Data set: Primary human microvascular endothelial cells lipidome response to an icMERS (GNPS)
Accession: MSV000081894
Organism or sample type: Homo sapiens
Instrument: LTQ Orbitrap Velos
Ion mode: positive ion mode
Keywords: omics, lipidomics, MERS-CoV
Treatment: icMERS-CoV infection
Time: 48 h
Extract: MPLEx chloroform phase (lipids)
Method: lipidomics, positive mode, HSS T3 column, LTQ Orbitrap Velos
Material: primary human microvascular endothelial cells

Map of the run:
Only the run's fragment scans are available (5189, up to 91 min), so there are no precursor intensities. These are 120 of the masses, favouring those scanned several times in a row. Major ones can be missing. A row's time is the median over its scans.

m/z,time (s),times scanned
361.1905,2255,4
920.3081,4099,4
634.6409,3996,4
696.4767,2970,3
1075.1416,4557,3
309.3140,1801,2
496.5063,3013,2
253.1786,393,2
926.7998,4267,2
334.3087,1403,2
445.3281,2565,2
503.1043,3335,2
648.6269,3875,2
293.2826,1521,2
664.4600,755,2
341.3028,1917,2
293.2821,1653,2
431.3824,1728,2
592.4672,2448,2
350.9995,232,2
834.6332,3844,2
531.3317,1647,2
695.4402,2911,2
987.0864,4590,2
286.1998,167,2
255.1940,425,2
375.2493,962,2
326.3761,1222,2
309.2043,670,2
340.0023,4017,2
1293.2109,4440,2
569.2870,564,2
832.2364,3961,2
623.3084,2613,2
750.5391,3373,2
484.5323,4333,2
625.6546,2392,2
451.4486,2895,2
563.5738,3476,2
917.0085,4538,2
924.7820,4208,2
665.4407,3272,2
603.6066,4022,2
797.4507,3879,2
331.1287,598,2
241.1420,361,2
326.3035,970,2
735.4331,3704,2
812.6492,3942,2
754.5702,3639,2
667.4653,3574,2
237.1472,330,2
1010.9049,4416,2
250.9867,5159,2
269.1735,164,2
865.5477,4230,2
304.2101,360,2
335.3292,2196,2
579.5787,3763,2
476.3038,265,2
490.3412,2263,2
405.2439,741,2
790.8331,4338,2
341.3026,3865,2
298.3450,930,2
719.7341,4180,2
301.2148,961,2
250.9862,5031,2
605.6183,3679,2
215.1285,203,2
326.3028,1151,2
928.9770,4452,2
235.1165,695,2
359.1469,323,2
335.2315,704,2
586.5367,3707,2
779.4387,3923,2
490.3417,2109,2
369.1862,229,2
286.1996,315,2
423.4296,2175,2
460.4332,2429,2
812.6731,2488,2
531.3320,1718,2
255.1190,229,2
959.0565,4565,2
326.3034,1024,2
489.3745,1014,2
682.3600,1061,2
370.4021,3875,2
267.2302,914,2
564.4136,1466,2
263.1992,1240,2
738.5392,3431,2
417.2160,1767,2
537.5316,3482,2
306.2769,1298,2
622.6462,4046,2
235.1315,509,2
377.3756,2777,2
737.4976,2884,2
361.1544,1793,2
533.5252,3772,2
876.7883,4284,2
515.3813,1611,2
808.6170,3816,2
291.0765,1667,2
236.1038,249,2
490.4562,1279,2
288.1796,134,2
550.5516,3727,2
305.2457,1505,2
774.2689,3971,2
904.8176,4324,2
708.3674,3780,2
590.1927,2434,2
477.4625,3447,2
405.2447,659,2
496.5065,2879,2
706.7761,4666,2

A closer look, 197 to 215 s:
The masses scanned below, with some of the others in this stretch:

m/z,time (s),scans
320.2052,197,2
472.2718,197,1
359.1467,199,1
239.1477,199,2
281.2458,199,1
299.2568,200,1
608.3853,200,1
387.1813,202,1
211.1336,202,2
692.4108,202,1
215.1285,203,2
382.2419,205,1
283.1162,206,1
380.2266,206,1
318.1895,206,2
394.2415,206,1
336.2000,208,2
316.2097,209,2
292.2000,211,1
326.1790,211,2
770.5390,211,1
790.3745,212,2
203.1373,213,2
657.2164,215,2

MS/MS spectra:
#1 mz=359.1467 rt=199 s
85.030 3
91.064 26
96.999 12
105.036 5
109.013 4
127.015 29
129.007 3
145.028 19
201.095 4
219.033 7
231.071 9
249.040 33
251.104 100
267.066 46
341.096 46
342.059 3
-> The ion is C20H23O6+. A better scan would help confirm this. Some main peaks are unassigned, so the spectrum may be mixed.

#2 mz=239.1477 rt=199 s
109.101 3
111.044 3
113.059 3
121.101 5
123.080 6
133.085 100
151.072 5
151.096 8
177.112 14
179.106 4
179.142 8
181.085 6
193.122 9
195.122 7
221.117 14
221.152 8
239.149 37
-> Likely pentaethylene glycol, OCCOCCOCCOCCOCCO (C10H22O6, [M+H]+).
Possible structures for C10H22O6 [M+H]+ (probability): pentaethylene glycol, OCCOCCOCCOCCOCCO (86%) | not listed (14%)
Peak formulas, by exact mass: 239.149 precursor | 195.122 C8H19O5+ loss of C2H4O | 177.112 C8H17O4+ loss of C2H6O2 | 151.096 C6H15O4+ loss of C4H8O2 | 133.085 C6H13O3+ | 123.080 C8H11O+ | 121.101 C9H13+

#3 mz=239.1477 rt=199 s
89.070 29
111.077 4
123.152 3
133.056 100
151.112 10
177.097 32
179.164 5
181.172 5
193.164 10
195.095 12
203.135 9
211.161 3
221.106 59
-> The ion is C10H23O6+. A better scan would help confirm this. Some main peaks are unassigned, so the spectrum may be mixed.

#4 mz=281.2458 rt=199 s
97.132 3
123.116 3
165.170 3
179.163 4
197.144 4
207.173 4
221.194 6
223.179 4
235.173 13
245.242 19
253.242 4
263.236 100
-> C18H33O2+; most likely C18H32O2 as [M+H]+. No structure assigned.
Peak formulas, by exact mass: 263.236 C18H31O+ loss of H2O | 207.173 C14H23O+ loss of C4H10O

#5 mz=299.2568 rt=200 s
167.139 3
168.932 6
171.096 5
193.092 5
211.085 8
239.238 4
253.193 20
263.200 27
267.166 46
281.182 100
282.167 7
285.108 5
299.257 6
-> The ion is C18H35O3+. A better scan would help confirm this. Some main peaks are unassigned, so the spectrum may be mixed.

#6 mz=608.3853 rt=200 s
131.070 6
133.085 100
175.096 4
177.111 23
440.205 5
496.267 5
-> Tentatively HO-PEG13-OH, OCCOCCOCCOCCOCCOCCOCCOCCOCCOCCOCCOCCOCCO (C26H54O14, [M+NH4]+). Class: Organooxygen compounds.
Possible structures for C26H54O14 [M+NH4]+ (probability): HO-PEG13-OH, OCCOCCOCCOCCOCCOCCOCCOCCOCCOCCOCCOCCOCCO (60%) | not listed (40%)
Peak formulas, by exact mass: 177.111 C8H17O4+ | 133.085 C6H13O3+ | 131.070 C6H11O3+

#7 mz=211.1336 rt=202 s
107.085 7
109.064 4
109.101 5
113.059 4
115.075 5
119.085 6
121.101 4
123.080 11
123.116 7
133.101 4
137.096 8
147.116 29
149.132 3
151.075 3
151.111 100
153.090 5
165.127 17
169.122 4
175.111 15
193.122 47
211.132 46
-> Small ions: 165.127 C11H17O+, 151.111 C10H15O+, 147.116 C11H15+, 137.096 C9H13O+, 123.116 C9H15+, 123.080 C8H11O+, 119.085 C9H11+, 107.085 C8H11+.

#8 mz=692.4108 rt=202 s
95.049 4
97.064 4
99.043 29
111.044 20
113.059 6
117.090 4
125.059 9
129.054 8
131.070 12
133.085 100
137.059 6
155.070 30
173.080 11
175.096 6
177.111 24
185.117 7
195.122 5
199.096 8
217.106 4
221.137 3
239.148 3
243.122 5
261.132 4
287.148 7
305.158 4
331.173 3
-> Small ions: 155.070 C8H11O3+, 133.085 C6H13O3+, 131.070 C6H11O3+, 129.054 C6H9O3+, 125.059 C7H9O2+, 113.059 C6H9O2+, 111.044 C6H7O2+, 99.043 C5H7O2+. Often a marker: 133.085 (polyethylene glycol unit); isomers are possible. Ranked ion formulas (unconfirmed): C41H58NO8+, score 0.31.

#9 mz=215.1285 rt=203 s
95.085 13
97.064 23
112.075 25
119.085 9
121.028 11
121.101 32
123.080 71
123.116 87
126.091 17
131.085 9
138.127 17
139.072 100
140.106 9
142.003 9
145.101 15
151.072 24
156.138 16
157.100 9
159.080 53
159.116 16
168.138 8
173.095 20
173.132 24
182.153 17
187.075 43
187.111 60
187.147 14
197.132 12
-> Small ions: 173.132 C13H17+, 159.116 C12H15+, 157.100 C12H13+, 145.101 C11H13+, 138.127 C9H16N+, 123.116 C9H15+, 123.080 C8H11O+, 121.101 C9H13+, 95.085 C7H11+.

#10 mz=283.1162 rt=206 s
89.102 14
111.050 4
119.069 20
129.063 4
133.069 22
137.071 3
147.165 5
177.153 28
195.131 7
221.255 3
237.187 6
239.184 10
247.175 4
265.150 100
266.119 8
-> Ion formula probably C14H19O6+. A better scan would help confirm this. Some main peaks are unassigned, so the spectrum may be mixed.

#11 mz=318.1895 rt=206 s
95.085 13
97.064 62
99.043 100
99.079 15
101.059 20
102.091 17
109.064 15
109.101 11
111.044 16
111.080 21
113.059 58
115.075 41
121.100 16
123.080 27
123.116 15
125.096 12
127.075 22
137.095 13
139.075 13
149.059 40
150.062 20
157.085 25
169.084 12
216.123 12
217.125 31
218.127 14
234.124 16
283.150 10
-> Ranked ion formulas (unconfirmed): C15H28NO6+, score 0.60. Assuming C15H28NO6+: fragment formulas: 216.123 C10H18NO4+, 169.084 C9H13O3+, 157.085 C8H13O3+, 149.059 C9H9O2+, 139.075 C8H11O2+, 137.095 C9H13O+, 127.075 C7H11O2+, 125.096 C8H13O+, 123.116 C9H15+, 123.080 C8H11O+, 121.100 C9H13+, 115.075 C6H11O2+, 113.059 C6H9O2+, 111.080 C7H11O+, 111.044 C6H7O2+, 109.101 C8H13+, 109.064 C7H9O+, 102.091 C5H12NO+, 101.059 C5H9O2+, 99.079 C6H11O+, 99.043 C5H7O2+, 97.064 C6H9O+, 95.085 C7H11+.

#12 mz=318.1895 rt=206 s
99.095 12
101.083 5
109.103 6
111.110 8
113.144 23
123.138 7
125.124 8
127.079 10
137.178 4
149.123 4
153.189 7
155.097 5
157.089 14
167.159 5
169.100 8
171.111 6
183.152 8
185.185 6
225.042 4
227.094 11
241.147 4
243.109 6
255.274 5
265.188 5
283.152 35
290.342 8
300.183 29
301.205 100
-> Ion formula probably C15H28NO6+. A better scan would help confirm this. Some main peaks are unassigned, so the spectrum may be mixed.

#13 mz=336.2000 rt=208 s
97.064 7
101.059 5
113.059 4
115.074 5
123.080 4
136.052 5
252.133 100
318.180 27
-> Ion formula probably C15H30NO7+. This ion alone may not settle the call.

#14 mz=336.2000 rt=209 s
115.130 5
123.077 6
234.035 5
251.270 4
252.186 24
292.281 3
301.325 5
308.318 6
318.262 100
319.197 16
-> Ion formula probably C15H30NO7+. This ion alone may not settle the call. Some main peaks are unassigned, so the spectrum may be mixed.

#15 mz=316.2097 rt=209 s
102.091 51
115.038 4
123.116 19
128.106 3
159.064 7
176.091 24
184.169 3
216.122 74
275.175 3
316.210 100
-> Tentatively COC(=O)CCC(=O)OCCN1C(C)(C)CC(O)CC1(C)C (C16H29NO5, [M+H]+).
Possible structures for C16H29NO5 [M+H]+ (probability): COC(=O)CCC(=O)OCCN1C(C)(C)CC(O)CC1(C)C (63%) | C=C(CC(=O)OC)OOCCN1C(C)(C)CC(O)CC1(C)C (6%) | COC(=O)CCC(=O)OCCN1C(C)(C)CCC(O)C1(C)C (3%) | not listed (28%)
Peak formulas, by exact mass: 316.210 precursor | 216.122 C10H18NO4+ | 176.091 C7H14NO4+ | 159.064 C7H11O4+ | 123.116 C9H15+ | 115.038 C5H7O3+ | 102.091 C5H12NO+

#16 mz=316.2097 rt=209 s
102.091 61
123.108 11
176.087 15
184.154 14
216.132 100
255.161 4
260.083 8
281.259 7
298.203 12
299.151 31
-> The ion is C16H30NO5+. A better scan would help confirm this. Some main peaks are unassigned, so the spectrum may be mixed.

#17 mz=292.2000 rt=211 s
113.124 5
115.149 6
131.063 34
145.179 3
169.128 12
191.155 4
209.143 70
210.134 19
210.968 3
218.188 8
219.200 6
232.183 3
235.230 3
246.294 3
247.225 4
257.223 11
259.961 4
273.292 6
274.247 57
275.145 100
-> The ion is C16H26N3O2+. A better scan would help confirm this.

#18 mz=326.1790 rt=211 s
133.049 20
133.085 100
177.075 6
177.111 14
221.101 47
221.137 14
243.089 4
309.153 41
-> [M+NH4]+ of C13H24O8; a weak lead is 1,3,6,9,12,15,18-heptaoxacycloicosan-2-one, O=C1OCCOCCOCCOCCOCCOCCO1 or something close to it.
Possible structures for C13H24O8 [M+NH4]+ (probability): 1,3,6,9,12,15,18-heptaoxacycloicosan-2-one, O=C1OCCOCCOCCOCCOCCOCCO1 (45%) | 1,4,7,10,13,16-hexaoxacyclooctadecane-2-carboxylic acid, O=C(O)C1COCCOCCOCCOCCOCCO1 (5%) | not listed (50%)
Peak formulas, by exact mass: 309.153 C13H25O8+ loss of NH3 | 221.137 C10H21O5+ | 221.101 C9H17O6+ | 177.111 C8H17O4+ | 177.075 C7H13O5+ | 133.085 C6H13O3+ | 133.049 C5H9O4+

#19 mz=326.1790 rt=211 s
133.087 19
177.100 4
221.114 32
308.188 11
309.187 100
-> The ion is C13H28NO8+. A better scan would help confirm this. Some main peaks are unassigned, so the spectrum may be mixed.

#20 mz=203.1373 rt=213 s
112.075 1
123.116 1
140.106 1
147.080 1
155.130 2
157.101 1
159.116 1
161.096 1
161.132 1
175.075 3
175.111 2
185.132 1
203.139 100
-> Precursor loses C3H9NO2 to 112.075. Small ions: 140.106 C8H14NO+, 112.075 C6H10NO+.

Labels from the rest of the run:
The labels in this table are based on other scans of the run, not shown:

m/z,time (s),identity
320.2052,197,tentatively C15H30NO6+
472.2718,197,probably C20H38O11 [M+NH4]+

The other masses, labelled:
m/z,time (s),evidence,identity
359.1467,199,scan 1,probably C20H23O6+ (the spectrum may be mixed)
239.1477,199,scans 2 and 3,"likely pentaethylene glycol, C10H22O6 [M+H]+, usually a lab contaminant"
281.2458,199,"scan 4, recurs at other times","probably C18H32O2 [M+H]+ (perhaps background, or a peak's tail)"
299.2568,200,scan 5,probably C18H35O3+ (the spectrum may be mixed)
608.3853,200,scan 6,"tentatively HO-PEG13-OH, C26H54O14 [M+NH4]+, usually a lab contaminant"
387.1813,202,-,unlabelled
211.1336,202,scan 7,unlabelled
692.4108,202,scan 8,unlabelled
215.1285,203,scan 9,unlabelled
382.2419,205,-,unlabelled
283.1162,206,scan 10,tentatively C14H19O6+ (the spectrum may be mixed)
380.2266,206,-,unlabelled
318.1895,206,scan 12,tentatively C15H28NO6+ (the spectrum may be mixed)
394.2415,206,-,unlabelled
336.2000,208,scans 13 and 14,tentatively C15H30NO7+
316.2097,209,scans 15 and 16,"tentatively COC(=O)CCC(=O)OCCN1C(C)(C)CC(O)CC1(C)C, C16H29NO5 [M+H]+, usually a lab contaminant"
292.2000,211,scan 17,probably C16H26N3O2+
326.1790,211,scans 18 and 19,"tentatively 1,3,6,9,12,15,18-heptaoxacycloicosan-2-one or an isomer, C13H24O8 [M+NH4]+, usually a lab contaminant"
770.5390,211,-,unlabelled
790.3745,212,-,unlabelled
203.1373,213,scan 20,unlabelled
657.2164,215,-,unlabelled